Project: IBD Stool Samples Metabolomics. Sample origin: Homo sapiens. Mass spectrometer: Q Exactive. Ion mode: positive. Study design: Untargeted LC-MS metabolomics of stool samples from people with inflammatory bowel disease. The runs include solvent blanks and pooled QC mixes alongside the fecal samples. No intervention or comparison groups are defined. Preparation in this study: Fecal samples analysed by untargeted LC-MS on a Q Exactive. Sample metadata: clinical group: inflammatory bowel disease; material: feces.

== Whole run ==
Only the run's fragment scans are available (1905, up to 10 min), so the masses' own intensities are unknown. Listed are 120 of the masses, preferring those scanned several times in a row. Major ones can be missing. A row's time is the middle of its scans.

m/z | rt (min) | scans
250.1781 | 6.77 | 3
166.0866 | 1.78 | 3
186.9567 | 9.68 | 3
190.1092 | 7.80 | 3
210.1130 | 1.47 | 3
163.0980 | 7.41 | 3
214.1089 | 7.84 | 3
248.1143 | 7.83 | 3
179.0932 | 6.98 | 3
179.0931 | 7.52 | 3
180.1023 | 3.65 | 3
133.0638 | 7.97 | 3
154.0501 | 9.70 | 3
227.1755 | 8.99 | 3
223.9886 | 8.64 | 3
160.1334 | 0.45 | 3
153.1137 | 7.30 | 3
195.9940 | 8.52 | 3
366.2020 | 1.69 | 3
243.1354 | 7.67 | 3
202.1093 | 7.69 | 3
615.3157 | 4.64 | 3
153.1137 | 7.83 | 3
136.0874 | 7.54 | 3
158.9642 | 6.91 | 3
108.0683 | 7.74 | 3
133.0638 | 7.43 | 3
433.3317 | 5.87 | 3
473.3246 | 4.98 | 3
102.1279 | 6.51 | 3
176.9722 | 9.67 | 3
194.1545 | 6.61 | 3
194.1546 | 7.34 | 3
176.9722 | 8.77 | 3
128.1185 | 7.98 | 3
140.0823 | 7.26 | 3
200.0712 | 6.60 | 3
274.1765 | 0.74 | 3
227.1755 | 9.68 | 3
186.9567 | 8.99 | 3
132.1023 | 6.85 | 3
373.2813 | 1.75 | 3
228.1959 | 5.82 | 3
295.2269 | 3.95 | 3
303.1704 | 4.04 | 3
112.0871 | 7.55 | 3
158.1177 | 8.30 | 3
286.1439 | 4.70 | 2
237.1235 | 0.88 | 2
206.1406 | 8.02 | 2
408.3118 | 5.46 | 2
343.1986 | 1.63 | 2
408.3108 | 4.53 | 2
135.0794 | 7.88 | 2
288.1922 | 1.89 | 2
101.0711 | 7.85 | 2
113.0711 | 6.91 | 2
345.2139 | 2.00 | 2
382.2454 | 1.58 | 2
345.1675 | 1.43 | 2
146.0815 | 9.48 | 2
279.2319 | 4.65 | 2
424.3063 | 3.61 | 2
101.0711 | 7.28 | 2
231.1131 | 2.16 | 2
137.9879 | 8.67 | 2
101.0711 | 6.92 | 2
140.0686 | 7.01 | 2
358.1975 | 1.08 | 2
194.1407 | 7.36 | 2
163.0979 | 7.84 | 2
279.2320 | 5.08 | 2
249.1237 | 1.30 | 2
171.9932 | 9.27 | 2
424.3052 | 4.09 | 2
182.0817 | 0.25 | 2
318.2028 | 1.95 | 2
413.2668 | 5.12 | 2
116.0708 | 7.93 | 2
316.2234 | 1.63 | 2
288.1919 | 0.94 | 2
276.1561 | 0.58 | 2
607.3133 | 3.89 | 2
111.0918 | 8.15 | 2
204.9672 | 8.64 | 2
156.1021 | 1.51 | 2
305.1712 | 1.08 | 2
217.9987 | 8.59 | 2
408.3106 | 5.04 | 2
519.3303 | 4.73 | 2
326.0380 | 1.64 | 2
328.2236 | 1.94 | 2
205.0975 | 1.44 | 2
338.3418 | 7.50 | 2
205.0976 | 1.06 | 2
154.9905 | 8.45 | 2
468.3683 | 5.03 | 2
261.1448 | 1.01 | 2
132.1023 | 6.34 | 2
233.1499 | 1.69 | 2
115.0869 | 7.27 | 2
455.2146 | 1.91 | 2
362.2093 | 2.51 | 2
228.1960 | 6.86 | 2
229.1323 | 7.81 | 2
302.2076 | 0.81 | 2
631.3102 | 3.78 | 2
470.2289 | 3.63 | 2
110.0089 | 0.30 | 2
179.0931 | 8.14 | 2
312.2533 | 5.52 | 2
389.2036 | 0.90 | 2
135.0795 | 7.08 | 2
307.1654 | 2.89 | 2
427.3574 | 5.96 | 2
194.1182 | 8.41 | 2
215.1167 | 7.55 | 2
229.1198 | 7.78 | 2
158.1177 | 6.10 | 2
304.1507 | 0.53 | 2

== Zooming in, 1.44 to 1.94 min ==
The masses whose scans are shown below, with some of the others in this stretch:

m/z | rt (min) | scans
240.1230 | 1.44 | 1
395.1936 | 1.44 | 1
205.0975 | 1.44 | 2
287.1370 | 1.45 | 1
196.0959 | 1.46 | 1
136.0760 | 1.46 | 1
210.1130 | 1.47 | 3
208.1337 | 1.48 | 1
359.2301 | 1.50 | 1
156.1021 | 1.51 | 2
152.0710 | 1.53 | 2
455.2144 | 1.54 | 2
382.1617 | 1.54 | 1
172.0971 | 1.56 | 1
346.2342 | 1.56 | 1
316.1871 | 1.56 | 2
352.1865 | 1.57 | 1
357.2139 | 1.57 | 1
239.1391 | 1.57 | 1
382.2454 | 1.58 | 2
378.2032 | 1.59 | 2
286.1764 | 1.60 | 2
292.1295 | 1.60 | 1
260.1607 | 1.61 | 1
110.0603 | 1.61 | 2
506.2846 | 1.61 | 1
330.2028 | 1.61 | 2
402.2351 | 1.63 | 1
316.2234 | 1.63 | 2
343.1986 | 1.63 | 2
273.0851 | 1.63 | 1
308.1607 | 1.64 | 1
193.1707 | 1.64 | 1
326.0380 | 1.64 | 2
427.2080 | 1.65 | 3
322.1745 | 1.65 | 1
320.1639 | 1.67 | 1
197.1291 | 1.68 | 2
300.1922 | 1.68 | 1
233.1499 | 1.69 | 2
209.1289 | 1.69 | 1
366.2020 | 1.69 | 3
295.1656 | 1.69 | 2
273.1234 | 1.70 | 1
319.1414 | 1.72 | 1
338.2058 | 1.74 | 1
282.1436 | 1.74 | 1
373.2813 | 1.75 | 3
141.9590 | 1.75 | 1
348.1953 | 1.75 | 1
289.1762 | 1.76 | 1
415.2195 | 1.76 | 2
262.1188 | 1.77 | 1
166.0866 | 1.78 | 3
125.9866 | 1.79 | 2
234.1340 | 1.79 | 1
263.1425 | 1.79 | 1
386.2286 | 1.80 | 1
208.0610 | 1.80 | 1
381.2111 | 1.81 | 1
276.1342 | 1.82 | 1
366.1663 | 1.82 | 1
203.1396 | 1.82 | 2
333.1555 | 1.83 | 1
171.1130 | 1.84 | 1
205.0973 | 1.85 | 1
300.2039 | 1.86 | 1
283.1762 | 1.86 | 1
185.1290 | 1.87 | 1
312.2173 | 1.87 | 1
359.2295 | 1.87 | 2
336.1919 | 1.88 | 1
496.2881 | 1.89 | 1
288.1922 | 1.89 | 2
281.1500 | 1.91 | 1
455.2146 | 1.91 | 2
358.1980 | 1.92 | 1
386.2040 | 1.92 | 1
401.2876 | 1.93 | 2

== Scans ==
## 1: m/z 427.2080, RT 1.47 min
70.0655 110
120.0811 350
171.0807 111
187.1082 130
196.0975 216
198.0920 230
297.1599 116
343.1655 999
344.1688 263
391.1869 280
C20H31N2O8+; most likely C20H30N2O8 as [M+H]+. No structure assigned. Confidence 0.97. Likely class: Carboxylic acids and derivatives.
Peak formulas, by exact mass: 70.0655: C4H8N+; 120.0811: C8H10N+; 171.0807: C12H11O+; 187.1082: C8H15N2O3+; 196.0975: C10H14NO3+; 198.0920: C13H12NO+; 297.1599: C18H21N2O2+; 343.1655: C19H23N2O4+; 391.1869: C20H27N2O6+ (loss of 2 H2O)
Ranked candidates for C20H30N2O8 [M+H]+: CC(C)C(NC(=O)C(Cc1ccccc1)NCC(=O)C(O)C(O)C(O)CO)C(=O)O (in silico) 13%; other 87%

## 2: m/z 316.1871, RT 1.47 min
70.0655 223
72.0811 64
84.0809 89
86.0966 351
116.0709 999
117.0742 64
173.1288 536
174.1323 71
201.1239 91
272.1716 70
C14H26N3O5+; most likely C14H25N3O5 as [M+H]+. No structure assigned. Confidence 0.96. Likely class: Carboxylic acids and derivatives.
Peak formulas, by exact mass: 70.0655: C4H8N+; 72.0811: C4H10N+; 84.0809: C5H10N+; 86.0966: C5H12N+; 116.0709: C5H10NO2+; 173.1288: C8H17N2O2+; 201.1239: C9H17N2O3+
Ranked candidates for C14H25N3O5 [M+H]+: Ser-Ile-Pro, CCC(C)C(NC(=O)C(N)CO)C(=O)N1CCCC1C(=O)O 17%; Ser-Leu-Pro, CC(C)CC(NC(=O)C(N)CO)C(=O)N1CCCC1C(=O)O 5%; Ile-Ser-Pro, CCC(C)C(N)C(=O)NC(CO)C(=O)N1CCCC1C(=O)O 5%; other 73%

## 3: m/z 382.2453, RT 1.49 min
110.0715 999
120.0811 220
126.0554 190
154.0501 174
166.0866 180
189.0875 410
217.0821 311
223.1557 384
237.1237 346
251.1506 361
Tentatively CCC(C)C(NC(=O)C(Cc1cnc[nH]1)NC(=O)C(N)CC(C)C)C(=O)O or a related isomer (C18H31N5O4, [M+H]+). Confidence 0.51. Likely class: Polypeptides.
Peak formulas, by exact mass: 110.0715: C5H8N3+; 120.0811: C8H10N+; 126.0554: C6H8NO2+; 154.0501: C7H8NO3+; 166.0866: C9H12NO2+; 189.0875: C7H13N2O4+; 223.1557: C11H19N4O+; 237.1237: C12H17N2O3+; 251.1506: C12H19N4O2+

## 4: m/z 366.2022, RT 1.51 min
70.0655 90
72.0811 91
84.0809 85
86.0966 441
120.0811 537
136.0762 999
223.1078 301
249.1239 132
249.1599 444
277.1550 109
Tentatively Leu-Tyr-Ala, CC(C)CC(N)C(=O)NC(Cc1ccc(O)cc1)C(=O)NC(C)C(=O)O or a related isomer (C18H27N3O5, [M+H]+). Confidence 0.51.
Peak formulas, by exact mass: 70.0655: C4H8N+; 72.0811: C4H10N+; 84.0809: C5H10N+; 86.0966: C5H12N+; 120.0811: C8H10N+; 136.0762: C8H10NO+; 223.1078: C11H15N2O3+; 249.1239: C13H17N2O3+; 249.1599: C14H21N2O2+; 277.1550: C15H21N2O3+ (loss of C3H7NO2)
Ranked candidates for C18H27N3O5 [M+H]+: Leu-Tyr-Ala, CC(C)CC(N)C(=O)NC(Cc1ccc(O)cc1)C(=O)NC(C)C(=O)O 10%; Ile-Tyr-Ala, CCC(C)C(N)C(=O)NC(Cc1ccc(O)cc1)C(=O)NC(C)C(=O)O 6%; other 84%

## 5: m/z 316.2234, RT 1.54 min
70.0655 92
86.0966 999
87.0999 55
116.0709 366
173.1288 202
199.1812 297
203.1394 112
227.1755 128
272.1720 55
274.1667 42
C15H30N3O4+; most likely C15H29N3O4 as [M+H]+. No structure assigned. Confidence 0.99.
Peak formulas, by exact mass: 70.0655: C4H8N+; 86.0966: C5H12N+; 116.0709: C5H10NO2+; 173.1288: C8H17N2O2+; 199.1812: C11H23N2O+; 203.1394: C9H19N2O3+; 227.1755: C12H23N2O2+ (loss of C3H7NO2)

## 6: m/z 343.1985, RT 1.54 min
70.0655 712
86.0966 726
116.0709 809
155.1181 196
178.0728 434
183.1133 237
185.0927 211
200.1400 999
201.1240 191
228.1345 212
C15H27N4O5+; most likely C15H26N4O5 as [M+H]+. No structure assigned. Confidence 0.97. Likely class: Carboxylic acids and derivatives.
Peak formulas, by exact mass: 70.0655: C4H8N+; 86.0966: C5H12N+; 116.0709: C5H10NO2+; 155.1181: C8H15N2O+; 183.1133: C9H15N2O2+; 185.0927: C8H13N2O3+; 200.1400: C9H18N3O2+; 201.1240: C9H17N2O3+; 228.1345: C10H18N3O3+
Ranked candidates for C15H26N4O5 [M+H]+: Asn-Ile-Pro, CCC(C)C(NC(=O)C(N)CC(N)=O)C(=O)N1CCCC1C(=O)O 27%; Asn-Leu-Pro, CC(C)CC(NC(=O)C(N)CC(N)=O)C(=O)N1CCCC1C(=O)O 9%; other 64%

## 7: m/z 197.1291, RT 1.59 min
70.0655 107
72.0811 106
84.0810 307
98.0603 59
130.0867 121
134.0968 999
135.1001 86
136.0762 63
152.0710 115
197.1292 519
Tentatively alpha-Amino-1H-pyrrole-1-hexanoic acid, NC(CCCCn1cccc1)C(=O)O (C10H16N2O2, [M+H]+). Confidence 0.53. Likely class: Carboxylic acids and derivatives. This scan alone may not settle the call.
Peak formulas, by exact mass: 70.0655: C4H8N+; 72.0811: C4H10N+; 84.0810: C5H10N+; 98.0603: C5H8NO+ (loss of C5H9NO); 130.0867: C6H12NO2+ (loss of C4H5N); 134.0968: C9H12N+ (loss of CH5NO2); 136.0762: C8H10NO+ (loss of C2H7NO); 152.0710: C8H10NO2+ (loss of C2H7N); 197.1292: C10H17N2O2+ precursor
Ranked candidates for C10H16N2O2 [M+H]+: alpha-Amino-1H-pyrrole-1-hexanoic acid, NC(CCCCn1cccc1)C(=O)O 53%; Amyclenomycin, NC1C=CC(CCC(N)C(=O)O)C=C1 5%; other 42%

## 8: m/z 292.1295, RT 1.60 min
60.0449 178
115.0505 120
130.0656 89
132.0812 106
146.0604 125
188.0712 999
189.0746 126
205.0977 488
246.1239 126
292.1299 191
Likely NC(CO)C(=O)NC(Cc1c[nH]c2ccccc12)C(=O)O or a close isomer (C14H17N3O4, [M+H]+). Confidence 0.73. Likely class: Carboxylic acids and derivatives.
Peak formulas, by exact mass: 60.0449: C2H6NO+; 115.0505: C4H7N2O2+; 130.0656: C9H8N+; 132.0812: C9H10N+; 146.0604: C9H8NO+; 188.0712: C11H10NO2+; 205.0977: C11H13N2O2+ (loss of C3H5NO2); 246.1239: C13H16N3O2+ (loss of CH2O2); 292.1299: C14H18N3O4+ precursor

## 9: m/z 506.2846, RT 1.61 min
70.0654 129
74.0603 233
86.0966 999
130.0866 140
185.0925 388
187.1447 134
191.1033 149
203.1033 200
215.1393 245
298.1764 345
Best ion formula, uncertain: C21H40N5O9+. Confidence 0.65.
Peak formulas, by exact mass: 70.0654: C4H8N+; 74.0603: C3H8NO+; 86.0966: C5H12N+; 130.0866: C6H12NO2+; 185.0925: C8H13N2O3+; 187.1447: C9H19N2O2+; 191.1033: C7H15N2O4+; 203.1033: C8H15N2O4+; 215.1393: C10H19N2O3+; 298.1764: C14H24N3O4+
Ranked candidates for C21H39N5O9 [M+H]+: CC(C)CC(NC(=O)C(NC(=O)C(N)C(C)O)C(C)O)C(=O)NC(C(=O)NC(C)C(=O)O)C(C)O (in silico) 11%; other 89%

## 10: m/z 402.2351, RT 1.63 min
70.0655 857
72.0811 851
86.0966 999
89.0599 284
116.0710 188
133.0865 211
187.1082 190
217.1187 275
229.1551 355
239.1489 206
Low-mass fragments fit 133.0865 C6H13O3+, 116.0710 C5H10NO2+, 89.0599 C4H9O2+, 86.0966 C5H12N+, 72.0811 C4H10N+, 70.0655 C4H8N+. Often a marker: 133.0865 (polyethylene glycol unit), 89.0599 (polyethylene glycol unit), 86.0966 (leucine or isoleucine immonium); isomers are possible.

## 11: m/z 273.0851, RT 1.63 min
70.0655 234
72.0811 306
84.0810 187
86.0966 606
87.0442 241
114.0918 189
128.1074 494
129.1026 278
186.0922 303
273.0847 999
Low-mass fragments fit 129.1026 C6H13N2O+, 114.0918 C6H12NO+, 87.0442 C4H7O2+, 86.0966 C5H12N+, 84.0810 C5H10N+, 72.0811 C4H10N+, 70.0655 C4H8N+. Often a marker: 86.0966 (leucine or isoleucine immonium), 84.0810 (lysine or pipecolate immonium), 70.0655 (proline immonium); isomers are possible.

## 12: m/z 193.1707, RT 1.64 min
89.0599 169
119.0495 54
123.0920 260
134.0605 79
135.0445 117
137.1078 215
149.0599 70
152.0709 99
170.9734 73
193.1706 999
Best ion formula, uncertain: C12H21N2+. The call may need more than this one scan.

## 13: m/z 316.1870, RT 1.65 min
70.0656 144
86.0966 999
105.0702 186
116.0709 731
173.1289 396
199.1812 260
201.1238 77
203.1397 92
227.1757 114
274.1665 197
C14H26N3O5+; most likely C14H25N3O5 as [M+H]+. No structure assigned. Confidence 0.97. Likely class: Carboxylic acids and derivatives.
Peak formulas, by exact mass: 70.0656: C4H8N+; 86.0966: C5H12N+; 105.0702: C8H9+; 116.0709: C5H10NO2+; 173.1289: C8H17N2O2+; 199.1812: C11H23N2O+; 201.1238: C9H17N2O3+; 203.1397: C9H19N2O3+; 227.1757: C12H23N2O2+ (loss of C2H3NO3)
Ranked candidates for C14H25N3O5 [M+H]+: Ser-Ile-Pro, CCC(C)C(NC(=O)C(N)CO)C(=O)N1CCCC1C(=O)O 17%; Ser-Leu-Pro, CC(C)CC(NC(=O)C(N)CO)C(=O)N1CCCC1C(=O)O 5%; Ile-Ser-Pro, CCC(C)C(N)C(=O)NC(CO)C(=O)N1CCCC1C(=O)O 5%; other 73%

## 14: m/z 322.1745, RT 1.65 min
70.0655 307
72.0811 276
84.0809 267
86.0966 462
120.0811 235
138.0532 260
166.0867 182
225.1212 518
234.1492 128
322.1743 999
C14H25N3NaO4+; most likely C14H25N3O4 as [M+Na]+. No structure assigned. Confidence 0.89.
Peak formulas, by exact mass: 70.0655: C4H8N+; 72.0811: C4H10N+; 84.0809: C5H10N+; 86.0966: C5H12N+; 120.0811: C8H10N+; 138.0532: C5H9NNaO2+; 166.0867: C9H12NO2+; 225.1212: C9H18N2NaO3+ (loss of C5H7NO); 234.1492: C14H20NO2+; 322.1743: C14H25N3NaO4+ precursor
Ranked candidates for C14H25N3O4 [M+Na]+: Leu-Ala-Pro, CC(C)CC(N)C(=O)NC(C)C(=O)N1CCCC1C(=O)O 15%; Ile-Ala-Pro, CCC(C)C(N)C(=O)NC(C)C(=O)N1CCCC1C(=O)O 15%; other 70%

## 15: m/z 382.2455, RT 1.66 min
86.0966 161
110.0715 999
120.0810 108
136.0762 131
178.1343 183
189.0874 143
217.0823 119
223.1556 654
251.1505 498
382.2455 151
C18H32N5O4+; most likely C18H31N5O4 as [M+H]+. No structure assigned. Confidence 0.97. Likely class: Polypeptides.
Peak formulas, by exact mass: 86.0966: C5H12N+; 110.0715: C5H8N3+; 120.0810: C8H10N+; 136.0762: C8H10NO+; 178.1343: C10H16N3+; 189.0874: C7H13N2O4+; 223.1556: C11H19N4O+; 251.1505: C12H19N4O2+; 382.2455: C18H32N5O4+ precursor
Ranked candidates for C18H31N5O4 [M+H]+: CC(C)CC(NC(=O)C(CC(C)C)NC(=O)C(N)Cc1cnc[nH]1)C(=O)O 16%; CCC(C)C(NC(=O)C(CC(C)C)NC(=O)C(N)Cc1cnc[nH]1)C(=O)O 8%; CCC(C)C(NC(=O)C(NC(=O)C(N)Cc1cnc[nH]1)C(C)CC)C(=O)O 8%; CCC(C)C(NC(=O)C(N)Cc1cnc[nH]1)C(=O)NC(CC(C)C)C(=O)O 6%; other 62%

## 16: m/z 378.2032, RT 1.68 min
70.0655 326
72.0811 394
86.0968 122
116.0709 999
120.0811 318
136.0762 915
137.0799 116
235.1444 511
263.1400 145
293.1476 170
C19H28N3O5+; most likely C19H27N3O5 as [M+H]+. No structure assigned. Confidence 0.95. Likely class: Carboxylic acids and derivatives.
Peak formulas, by exact mass: 70.0655: C4H8N+; 72.0811: C4H10N+; 86.0968: C5H12N+; 116.0709: C5H10NO2+; 120.0811: C8H10N+; 136.0762: C8H10NO+; 235.1444: C13H19N2O2+; 263.1400: C14H19N2O3+
Ranked candidates for C19H27N3O5 [M+H]+: Val-Tyr-Pro, CC(C)C(N)C(=O)NC(Cc1ccc(O)cc1)C(=O)N1CCCC1C(=O)O 27%; Tyr-Val-Pro, CC(C)C(NC(=O)C(N)Cc1ccc(O)cc1)C(=O)N1CCCC1C(=O)O 20%; other 53%

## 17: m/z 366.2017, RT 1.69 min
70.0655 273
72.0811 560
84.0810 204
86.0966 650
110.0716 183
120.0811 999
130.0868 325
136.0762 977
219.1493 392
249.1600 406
Tentatively Val-Phe-Thr, CC(C)C(N)C(=O)NC(Cc1ccccc1)C(=O)NC(C(=O)O)C(C)O or a related isomer (C18H27N3O5, [M+H]+). Confidence 0.68. Likely class: Polypeptides.
Peak formulas, by exact mass: 70.0655: C4H8N+; 72.0811: C4H10N+; 84.0810: C5H10N+; 86.0966: C5H12N+; 110.0716: C5H8N3+; 120.0811: C8H10N+; 130.0868: C6H12NO2+; 136.0762: C8H10NO+; 219.1493: C13H19N2O+; 249.1600: C14H21N2O2+

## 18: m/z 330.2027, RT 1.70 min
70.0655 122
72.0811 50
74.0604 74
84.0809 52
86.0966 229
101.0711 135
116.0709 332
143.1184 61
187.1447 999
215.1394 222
C15H28N3O5+; most likely C15H27N3O5 as [M+H]+. No structure assigned. Confidence 0.98. Likely class: Carboxylic acids and derivatives.
Peak formulas, by exact mass: 70.0655: C4H8N+; 72.0811: C4H10N+; 74.0604: C3H8NO+; 84.0809: C5H10N+; 86.0966: C5H12N+; 101.0711: C4H9N2O+; 116.0709: C5H10NO2+; 143.1184: C7H15N2O+; 187.1447: C9H19N2O2+; 215.1394: C10H19N2O3+
Ranked candidates for C15H27N3O5 [M+H]+: Thr-Ile-Pro, CCC(C)C(NC(=O)C(N)C(C)O)C(=O)N1CCCC1C(=O)O 17%; Thr-Leu-Pro, CC(C)CC(NC(=O)C(N)C(C)O)C(=O)N1CCCC1C(=O)O 9%; other 74%

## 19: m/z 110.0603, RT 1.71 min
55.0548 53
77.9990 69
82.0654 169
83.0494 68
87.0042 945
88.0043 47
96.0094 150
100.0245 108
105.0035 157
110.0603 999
Best ion formula, uncertain: C6H8NO+. This scan alone may not settle the call. Much of the strong signal is not assigned to this ion.

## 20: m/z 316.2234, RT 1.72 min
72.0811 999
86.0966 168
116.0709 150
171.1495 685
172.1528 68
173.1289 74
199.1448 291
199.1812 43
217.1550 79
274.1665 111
Likely CC(C)C(N)C(=O)NC(C(=O)NC(C(=O)O)C(C)C)C(C)C or a close isomer (C15H29N3O4, [M+H]+). Confidence 0.71. Likely class: Polypeptides.
Peak formulas, by exact mass: 72.0811: C4H10N+; 86.0966: C5H12N+; 116.0709: C5H10NO2+; 171.1495: C9H19N2O+; 173.1289: C8H17N2O2+; 199.1448: C10H19N2O2+; 199.1812: C11H23N2O+; 217.1550: C10H21N2O3+ (loss of C5H9NO)

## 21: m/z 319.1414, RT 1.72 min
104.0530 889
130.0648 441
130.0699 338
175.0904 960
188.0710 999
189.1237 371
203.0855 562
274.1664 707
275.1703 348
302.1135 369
Tentatively Asn-Trp, NC(=O)CC(N)C(=O)NC(Cc1c[nH]c2ccccc12)C(=O)O or a related isomer (C15H18N4O4, [M+H]+). Confidence 0.61.
Peak formulas, by exact mass: 130.0648: C9H8N+; 188.0710: C11H10NO2+; 302.1135: C15H16N3O4+ (loss of NH3)

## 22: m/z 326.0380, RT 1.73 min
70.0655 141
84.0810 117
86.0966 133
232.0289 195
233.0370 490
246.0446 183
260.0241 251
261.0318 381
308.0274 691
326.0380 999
Likely Urothion, CSc1c(C(O)CO)sc2nc3nc(N)[nH]c(=O)c3nc12 (C11H11N5O3S2, [M+H]+). Confidence 0.76. Likely class: Pteridines and derivatives.
Peak formulas, by exact mass: 70.0655: C4H8N+; 232.0289: C9H6N5OS+ (loss of C2H6O2S); 233.0370: C9H7N5OS+•; 246.0446: C10H8N5OS+ (loss of CH4O2S); 260.0241: C10H6N5O2S+; 261.0318: C10H7N5O2S+•; 308.0274: C11H10N5O2S2+ (loss of H2O); 326.0380: C11H12N5O3S2+ precursor
Ranked candidates for C11H11N5O3S2 [M+H]+: Urothion, CSc1c(C(O)CO)sc2nc3nc(N)[nH]c(=O)c3nc12 76%; other 24%

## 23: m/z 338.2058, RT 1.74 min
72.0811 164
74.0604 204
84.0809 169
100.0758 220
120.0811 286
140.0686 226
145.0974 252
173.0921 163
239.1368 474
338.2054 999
Tentatively CC(C)C(N)C(=O)NC(C(=O)NC(C(=O)O)C(C)C)C(C)C or a related isomer (C15H29N3O4, [M+Na]+). Another ion of the same compound would help confirm this. Confidence 0.57.
Peak formulas, by exact mass: 72.0811: C4H10N+; 74.0604: C3H8NO+; 84.0809: C5H10N+; 100.0758: C5H10NO+; 120.0811: C8H10N+; 140.0686: C5H11NNaO2+; 145.0974: C6H13N2O2+; 173.0921: C7H13N2O3+; 239.1368: C10H20N2NaO3+ (loss of C5H9NO); 338.2054: C15H29N3NaO4+ precursor

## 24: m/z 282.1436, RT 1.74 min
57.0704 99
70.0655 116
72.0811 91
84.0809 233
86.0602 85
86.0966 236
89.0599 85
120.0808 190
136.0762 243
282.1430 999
Low-mass fragments fit 136.0762 C8H10NO+, 120.0808 C8H10N+, 89.0599 C4H9O2+, 86.0966 C5H12N+, 86.0602 C4H8NO+, 84.0809 C5H10N+, 72.0811 C4H10N+, 70.0655 C4H8N+, 57.0704 C4H9+. Often a marker: 136.0762 (tyrosine immonium), 120.0808 (phenylalanine immonium), 89.0599 (polyethylene glycol unit); isomers are possible.

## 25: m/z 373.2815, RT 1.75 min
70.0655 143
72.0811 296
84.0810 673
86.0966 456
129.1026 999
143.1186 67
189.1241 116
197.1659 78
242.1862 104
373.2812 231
Tentatively Lys-Ile-Leu, CCC(C)C(NC(=O)C(N)CCCCN)C(=O)NC(CC(C)C)C(=O)O or a related isomer (C18H36N4O4, [M+H]+). Confidence 0.52. Likely class: Polypeptides.
Peak formulas, by exact mass: 70.0655: C4H8N+; 72.0811: C4H10N+; 84.0810: C5H10N+; 86.0966: C5H12N+; 129.1026: C6H13N2O+; 143.1186: C7H15N2O+; 189.1241: C8H17N2O3+; 197.1659: C11H21N2O+; 242.1862: C12H24N3O2+; 373.2812: C18H37N4O4+ precursor

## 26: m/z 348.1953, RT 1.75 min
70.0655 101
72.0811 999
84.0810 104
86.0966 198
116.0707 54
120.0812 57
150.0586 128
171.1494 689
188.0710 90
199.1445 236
Tentatively Val-Val-Met, CSCCC(NC(=O)C(NC(=O)C(N)C(C)C)C(C)C)C(=O)O or a related isomer (C15H29N3O4S, [M+H]+). Confidence 0.55.
Peak formulas, by exact mass: 70.0655: C4H8N+; 72.0811: C4H10N+; 84.0810: C5H10N+; 86.0966: C5H12N+; 116.0707: C5H10NO2+; 120.0812: C8H10N+; 150.0586: C5H12NO2S+; 171.1494: C9H19N2O+; 188.0710: C11H10NO2+; 199.1445: C10H19N2O2+

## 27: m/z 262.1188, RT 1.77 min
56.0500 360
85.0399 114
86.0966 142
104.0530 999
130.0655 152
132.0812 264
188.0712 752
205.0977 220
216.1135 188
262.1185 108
Composition C13H16N3O3+; not identified further. Confidence 0.99. Likely class: Carboxylic acids and derivatives.
Peak formulas, by exact mass: 56.0500: C3H6N+; 85.0399: C3H5N2O+; 86.0966: C5H12N+; 130.0655: C9H8N+; 132.0812: C9H10N+; 188.0712: C11H10NO2+ (loss of C2H6N2O); 205.0977: C11H13N2O2+ (loss of C2H3NO); 216.1135: C12H14N3O+ (loss of CH2O2); 262.1185: C13H16N3O3+ precursor

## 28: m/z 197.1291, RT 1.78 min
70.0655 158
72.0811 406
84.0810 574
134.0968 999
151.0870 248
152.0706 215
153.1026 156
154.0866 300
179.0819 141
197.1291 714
C10H17N2O2+; most likely C10H16N2O2 as [M+H]+. No structure assigned. This scan alone may not settle the call. Confidence 0.87.
Peak formulas, by exact mass: 70.0655: C4H8N+; 72.0811: C4H10N+; 84.0810: C5H10N+; 134.0968: C9H12N+ (loss of CH5NO2); 151.0870: C8H11N2O+ (loss of C2H6O); 152.0706: C8H10NO2+ (loss of C2H7N); 153.1026: C8H13N2O+ (loss of C2H4O); 154.0866: C8H12NO2+ (loss of C2H5N); 197.1291: C10H17N2O2+ precursor
Ranked candidates for C10H16N2O2 [M+H]+: alpha-Amino-1H-pyrrole-1-hexanoic acid, NC(CCCCn1cccc1)C(=O)O 35%; Amyclenomycin, NC1C=CC(CCC(N)C(=O)O)C=C1 3%; other 62%

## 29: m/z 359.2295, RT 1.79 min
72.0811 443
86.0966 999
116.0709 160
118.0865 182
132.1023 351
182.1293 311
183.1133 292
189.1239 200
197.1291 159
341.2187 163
Tentatively Gln-Val-Leu, CC(C)CC(NC(=O)C(NC(=O)C(N)CCC(N)=O)C(C)C)C(=O)O or a related isomer (C16H30N4O5, [M+H]+). Confidence 0.51.
Peak formulas, by exact mass: 72.0811: C4H10N+; 86.0966: C5H12N+; 116.0709: C5H10NO2+; 118.0865: C5H12NO2+; 132.1023: C6H14NO2+; 182.1293: C9H16N3O+; 183.1133: C9H15N2O2+; 189.1239: C8H17N2O3+; 197.1291: C10H17N2O2+; 341.2187: C16H29N4O4+ (loss of H2O)
Ranked candidates for C16H30N4O5 [M+H]+: Gln-Val-Leu, CC(C)CC(NC(=O)C(NC(=O)C(N)CCC(N)=O)C(C)C)C(=O)O 17%; Gln-Val-Ile, CCC(C)C(NC(=O)C(NC(=O)C(N)CCC(N)=O)C(C)C)C(=O)O 10%; Gln-Leu-Val, CC(C)CC(NC(=O)C(N)CCC(N)=O)C(=O)NC(C(=O)O)C(C)C 5%; other 68%

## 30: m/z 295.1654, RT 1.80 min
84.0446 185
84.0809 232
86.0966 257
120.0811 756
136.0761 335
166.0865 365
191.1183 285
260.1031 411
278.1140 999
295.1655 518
Composition C15H23N2O4+; not identified further. Confidence 0.99. Likely class: Carboxylic acids and derivatives.
Peak formulas, by exact mass: 84.0446: C4H6NO+; 84.0809: C5H10N+; 86.0966: C5H12N+; 120.0811: C8H10N+; 136.0761: C8H10NO+; 166.0865: C9H12NO2+; 191.1183: C11H15N2O+; 295.1655: C15H23N2O4+ precursor

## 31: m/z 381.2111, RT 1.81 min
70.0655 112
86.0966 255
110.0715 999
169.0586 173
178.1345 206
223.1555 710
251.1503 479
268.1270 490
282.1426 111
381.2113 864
Comes out with scan 29, and the two masses fit one molecule, C16H30N4O5, as [M+H]+ there and [M+Na]+ here. Tentatively Gln-Val-Leu, CC(C)CC(NC(=O)C(NC(=O)C(N)CCC(N)=O)C(C)C)C(=O)O or a related isomer (C16H30N4O5, [M+Na]+). Another ion of the same compound would help confirm this. Confidence 0.51.
Peak formulas, by exact mass: 70.0655: C4H8N+; 86.0966: C5H12N+; 110.0715: C5H8N3+; 169.0586: C5H10N2NaO3+; 178.1345: C10H16N3+; 223.1555: C11H19N4O+; 251.1503: C12H19N4O2+; 268.1270: C10H19N3NaO4+; 282.1426: C11H21N3NaO4+ (loss of C5H9NO); 381.2113: C16H30N4NaO5+ precursor

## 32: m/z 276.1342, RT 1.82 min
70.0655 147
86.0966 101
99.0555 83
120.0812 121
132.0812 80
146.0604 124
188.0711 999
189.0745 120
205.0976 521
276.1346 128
Likely Alanyl-tryptophan, CC(N)C(=O)NC(Cc1c[nH]c2ccccc12)C(=O)O or a close isomer (C14H17N3O3, [M+H]+). Confidence 0.71. Likely class: Carboxylic acids and derivatives.
Peak formulas, by exact mass: 70.0655: C4H8N+; 86.0966: C5H12N+; 99.0555: C4H7N2O+; 120.0812: C8H10N+; 132.0812: C9H10N+; 146.0604: C9H8NO+; 188.0711: C11H10NO2+ (loss of C3H8N2O); 205.0976: C11H13N2O2+ (loss of C3H5NO); 276.1346: C14H18N3O3+ precursor

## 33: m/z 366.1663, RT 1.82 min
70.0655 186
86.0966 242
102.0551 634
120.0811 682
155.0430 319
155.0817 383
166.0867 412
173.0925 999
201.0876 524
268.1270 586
Tentatively Glu-Ala-Phe, CC(NC(=O)C(N)CCC(=O)O)C(=O)NC(Cc1ccccc1)C(=O)O or a related isomer (C17H23N3O6, [M+H]+). Confidence 0.52.
Peak formulas, by exact mass: 70.0655: C4H8N+; 86.0966: C5H12N+; 102.0551: C4H8NO2+; 120.0811: C8H10N+; 155.0817: C7H11N2O2+; 166.0867: C9H12NO2+; 173.0925: C7H13N2O3+; 201.0876: C8H13N2O4+
Ranked candidates for C17H23N3O6 [M+H]+: Glu-Ala-Phe, CC(NC(=O)C(N)CCC(=O)O)C(=O)NC(Cc1ccccc1)C(=O)O 42%; other 58%

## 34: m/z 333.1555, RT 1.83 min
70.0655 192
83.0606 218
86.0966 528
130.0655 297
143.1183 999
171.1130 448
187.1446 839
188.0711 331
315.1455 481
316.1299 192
Tentatively Glutaminyl-tryptophan, NC(=O)CCC(N)C(=O)NC(Cc1c[nH]c2ccccc12)C(=O)O or a related isomer (C16H20N4O4, [M+H]+). Confidence 0.58. Likely class: Carboxylic acids and derivatives.
Peak formulas, by exact mass: 70.0655: C4H8N+; 83.0606: C4H7N2+; 86.0966: C5H12N+; 130.0655: C9H8N+; 143.1183: C7H15N2O+; 171.1130: C8H15N2O2+; 188.0711: C11H10NO2+; 315.1455: C16H19N4O3+ (loss of H2O); 316.1299: C16H18N3O4+ (loss of NH3)

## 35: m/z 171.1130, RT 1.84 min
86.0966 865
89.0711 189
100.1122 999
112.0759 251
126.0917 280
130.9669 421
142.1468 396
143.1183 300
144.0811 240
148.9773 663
C8H15N2O2+; most likely C8H14N2O2 as [M+H]+. No structure assigned. Confidence 0.77.
Peak formulas, by exact mass: 86.0966: C5H12N+ (loss of C3H3NO2); 89.0711: C3H9N2O+ (loss of C5H6O); 100.1122: C6H14N+ (loss of C2HNO2); 112.0759: C6H10NO+ (loss of C2H5NO); 126.0917: C7H12NO+ (loss of CH3NO); 143.1183: C7H15N2O+ (loss of CO)
Ranked candidates for C8H14N2O2 [M+H]+: 2-methyl-5-propan-2-yl-2,5-dihydropyrazine-3,6-diol, CC1N=C(O)C(C(C)C)N=C1O 16%; other 84%

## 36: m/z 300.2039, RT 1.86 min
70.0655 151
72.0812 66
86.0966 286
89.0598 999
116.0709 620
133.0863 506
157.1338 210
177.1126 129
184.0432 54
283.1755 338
Ranked ion formulas (unconfirmed): C13H26N5O3+, score 0.69. Top candidate: [M+H]+ of C13H25N5O3. Under C13H26N5O3+: assigned product ions: 157.1338 C8H17N2O+, 116.0709 C5H10NO2+, 86.0966 C5H12N+, 72.0812 C4H10N+, 70.0655 C4H8N+.

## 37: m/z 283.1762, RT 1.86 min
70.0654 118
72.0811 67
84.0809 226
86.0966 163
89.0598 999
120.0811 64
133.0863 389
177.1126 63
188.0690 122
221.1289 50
Low-mass fragments fit 133.0863 C6H13O3+, 120.0811 C8H10N+, 89.0598 C4H9O2+, 86.0966 C5H12N+, 84.0809 C5H10N+, 72.0811 C4H10N+, 70.0654 C4H8N+. Often a marker: 133.0863 (polyethylene glycol unit), 89.0598 (polyethylene glycol unit), 86.0966 (leucine or isoleucine immonium); isomers are possible. Ranked ion formulas (unconfirmed): C13H23N4O3+, score 0.20.

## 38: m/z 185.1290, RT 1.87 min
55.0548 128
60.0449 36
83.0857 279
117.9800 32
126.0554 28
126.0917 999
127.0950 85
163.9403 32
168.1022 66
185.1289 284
C9H17N2O2+; most likely C9H16N2O2 as [M+H]+. No structure assigned. Confidence 0.76.
Peak formulas, by exact mass: 55.0548: C4H7+; 83.0857: C6H11+; 126.0917: C7H12NO+ (loss of C2H5NO); 168.1022: C9H14NO2+ (loss of NH3); 185.1289: C9H17N2O2+ precursor

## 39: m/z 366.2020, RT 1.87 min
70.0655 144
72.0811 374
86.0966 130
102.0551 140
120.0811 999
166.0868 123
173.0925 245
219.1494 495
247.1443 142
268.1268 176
Tentatively Ser-Leu-Phe, CC(C)CC(NC(=O)C(N)CO)C(=O)NC(Cc1ccccc1)C(=O)O or a related isomer (C18H27N3O5, [M+H]+). Confidence 0.52. Likely class: Polypeptides.
Peak formulas, by exact mass: 70.0655: C4H8N+; 72.0811: C4H10N+; 86.0966: C5H12N+; 102.0551: C4H8NO2+; 120.0811: C8H10N+; 166.0868: C9H12NO2+; 173.0925: C7H13N2O3+; 219.1494: C13H19N2O+; 247.1443: C14H19N2O2+

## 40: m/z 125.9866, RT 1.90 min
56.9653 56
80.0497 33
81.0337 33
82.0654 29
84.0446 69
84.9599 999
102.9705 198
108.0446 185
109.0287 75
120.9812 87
Probably not a sample metabolite as such: calcium adduct ion, CaC3H4NO2+. Confidence 0.65.

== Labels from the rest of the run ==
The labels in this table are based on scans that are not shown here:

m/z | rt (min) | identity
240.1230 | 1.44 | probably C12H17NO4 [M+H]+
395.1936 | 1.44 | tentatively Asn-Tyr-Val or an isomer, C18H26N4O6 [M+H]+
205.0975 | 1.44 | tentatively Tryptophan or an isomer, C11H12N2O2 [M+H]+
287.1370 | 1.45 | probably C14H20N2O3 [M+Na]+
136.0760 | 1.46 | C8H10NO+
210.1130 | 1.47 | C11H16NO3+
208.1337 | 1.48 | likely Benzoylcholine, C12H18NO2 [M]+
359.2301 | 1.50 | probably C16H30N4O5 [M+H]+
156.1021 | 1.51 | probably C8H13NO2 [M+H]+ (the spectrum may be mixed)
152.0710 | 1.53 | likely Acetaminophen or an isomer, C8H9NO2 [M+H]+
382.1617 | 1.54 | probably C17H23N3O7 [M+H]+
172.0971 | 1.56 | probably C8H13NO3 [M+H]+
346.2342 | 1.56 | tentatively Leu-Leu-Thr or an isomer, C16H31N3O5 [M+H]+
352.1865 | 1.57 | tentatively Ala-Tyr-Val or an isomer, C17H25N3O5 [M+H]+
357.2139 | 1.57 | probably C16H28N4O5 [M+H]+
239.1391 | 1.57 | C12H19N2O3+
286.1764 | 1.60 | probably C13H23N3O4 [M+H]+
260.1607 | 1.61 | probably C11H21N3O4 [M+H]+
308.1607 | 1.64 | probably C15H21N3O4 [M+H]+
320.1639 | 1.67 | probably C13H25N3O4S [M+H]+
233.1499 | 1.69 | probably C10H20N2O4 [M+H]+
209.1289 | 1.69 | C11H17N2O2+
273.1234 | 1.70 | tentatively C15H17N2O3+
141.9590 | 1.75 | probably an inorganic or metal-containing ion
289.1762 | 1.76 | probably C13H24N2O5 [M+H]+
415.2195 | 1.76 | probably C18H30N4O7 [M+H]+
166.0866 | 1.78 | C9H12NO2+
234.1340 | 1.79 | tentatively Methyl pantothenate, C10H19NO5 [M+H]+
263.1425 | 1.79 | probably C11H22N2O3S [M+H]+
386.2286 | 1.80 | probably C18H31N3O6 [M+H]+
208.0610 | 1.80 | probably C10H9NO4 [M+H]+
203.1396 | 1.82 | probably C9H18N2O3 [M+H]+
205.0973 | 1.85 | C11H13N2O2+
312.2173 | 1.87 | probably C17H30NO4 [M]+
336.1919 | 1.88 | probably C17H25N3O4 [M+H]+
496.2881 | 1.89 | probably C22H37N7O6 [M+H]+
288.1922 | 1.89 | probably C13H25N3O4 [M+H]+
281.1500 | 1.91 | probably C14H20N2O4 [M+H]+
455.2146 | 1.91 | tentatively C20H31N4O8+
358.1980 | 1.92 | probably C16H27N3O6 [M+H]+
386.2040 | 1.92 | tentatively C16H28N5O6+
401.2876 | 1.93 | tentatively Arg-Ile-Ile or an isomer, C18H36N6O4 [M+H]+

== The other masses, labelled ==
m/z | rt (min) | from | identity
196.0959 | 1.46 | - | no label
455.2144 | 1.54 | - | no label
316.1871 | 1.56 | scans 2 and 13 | probably C14H25N3O5 [M+H]+
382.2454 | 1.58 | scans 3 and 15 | tentatively CCC(C)C(NC(=O)C(Cc1cnc[nH]1)NC(=O)C(N)CC(C)C)C(=O)O or an isomer, C18H31N5O4 [M+H]+
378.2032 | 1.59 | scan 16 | probably C19H27N3O5 [M+H]+
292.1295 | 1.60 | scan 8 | likely NC(CO)C(=O)NC(Cc1c[nH]c2ccccc12)C(=O)O or an isomer, C14H17N3O4 [M+H]+
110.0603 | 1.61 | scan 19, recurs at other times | tentatively C6H8NO+ (the spectrum may be mixed) (perhaps background, or a peak's tail)
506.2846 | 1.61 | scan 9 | tentatively C21H40N5O9+
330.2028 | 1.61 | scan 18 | probably C15H27N3O5 [M+H]+
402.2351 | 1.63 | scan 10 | no label
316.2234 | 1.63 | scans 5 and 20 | likely CC(C)C(N)C(=O)NC(C(=O)NC(C(=O)O)C(C)C)C(C)C or an isomer, C15H29N3O4 [M+H]+
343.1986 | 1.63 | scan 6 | probably C15H26N4O5 [M+H]+
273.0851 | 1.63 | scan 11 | no label
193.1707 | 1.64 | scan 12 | tentatively C12H21N2+
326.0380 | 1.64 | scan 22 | likely Urothion, C11H11N5O3S2 [M+H]+
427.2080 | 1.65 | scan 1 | probably C20H30N2O8 [M+H]+
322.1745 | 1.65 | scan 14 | probably C14H25N3O4 [M+Na]+
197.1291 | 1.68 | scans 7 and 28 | tentatively alpha-Amino-1H-pyrrole-1-hexanoic acid, C10H16N2O2 [M+H]+
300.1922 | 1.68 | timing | probably [M+H]+ of the molecule that gives 322.1745 (C14H25N3O4)
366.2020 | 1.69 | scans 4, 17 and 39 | tentatively Leu-Tyr-Ala or an isomer, C18H27N3O5 [M+H]+
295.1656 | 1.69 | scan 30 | C15H23N2O4+
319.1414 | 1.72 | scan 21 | tentatively Asn-Trp or an isomer, C15H18N4O4 [M+H]+
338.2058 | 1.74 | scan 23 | tentatively CC(C)C(N)C(=O)NC(C(=O)NC(C(=O)O)C(C)C)C(C)C or an isomer, C15H29N3O4 [M+Na]+
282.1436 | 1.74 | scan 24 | no label
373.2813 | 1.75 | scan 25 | tentatively Lys-Ile-Leu or an isomer, C18H36N4O4 [M+H]+
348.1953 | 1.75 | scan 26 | tentatively Val-Val-Met or an isomer, C15H29N3O4S [M+H]+
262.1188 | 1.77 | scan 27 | C13H16N3O3+
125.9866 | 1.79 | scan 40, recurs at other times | probably a calcium adduct ion (perhaps background, or a peak's tail)
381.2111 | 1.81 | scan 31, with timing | probably [M+Na]+ of the molecule that gives 359.2295 (tentatively Gln-Val-Leu or an isomer)
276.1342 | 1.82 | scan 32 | likely Alanyl-tryptophan or an isomer, C14H17N3O3 [M+H]+
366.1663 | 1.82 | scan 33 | tentatively Glu-Ala-Phe or an isomer, C17H23N3O6 [M+H]+
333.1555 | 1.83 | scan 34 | tentatively Glutaminyl-tryptophan or an isomer, C16H20N4O4 [M+H]+
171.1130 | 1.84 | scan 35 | probably C8H14N2O2 [M+H]+
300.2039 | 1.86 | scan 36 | no label
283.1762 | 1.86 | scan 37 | no label
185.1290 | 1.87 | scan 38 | probably C9H16N2O2 [M+H]+
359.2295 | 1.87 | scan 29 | tentatively Gln-Val-Leu or an isomer, C16H30N4O5 [M+H]+

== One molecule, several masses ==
- At 1.65 min, 2 masses probably come from one molecule, C14H25N3O4: 322.1745 [M+Na]+ and 300.1922 [M+H]+.
- At 1.87 min, 2 masses probably come from one molecule, tentatively Gln-Val-Leu or an isomer (C16H30N4O5): 359.2295 [M+H]+ and 381.2111 [M+Na]+.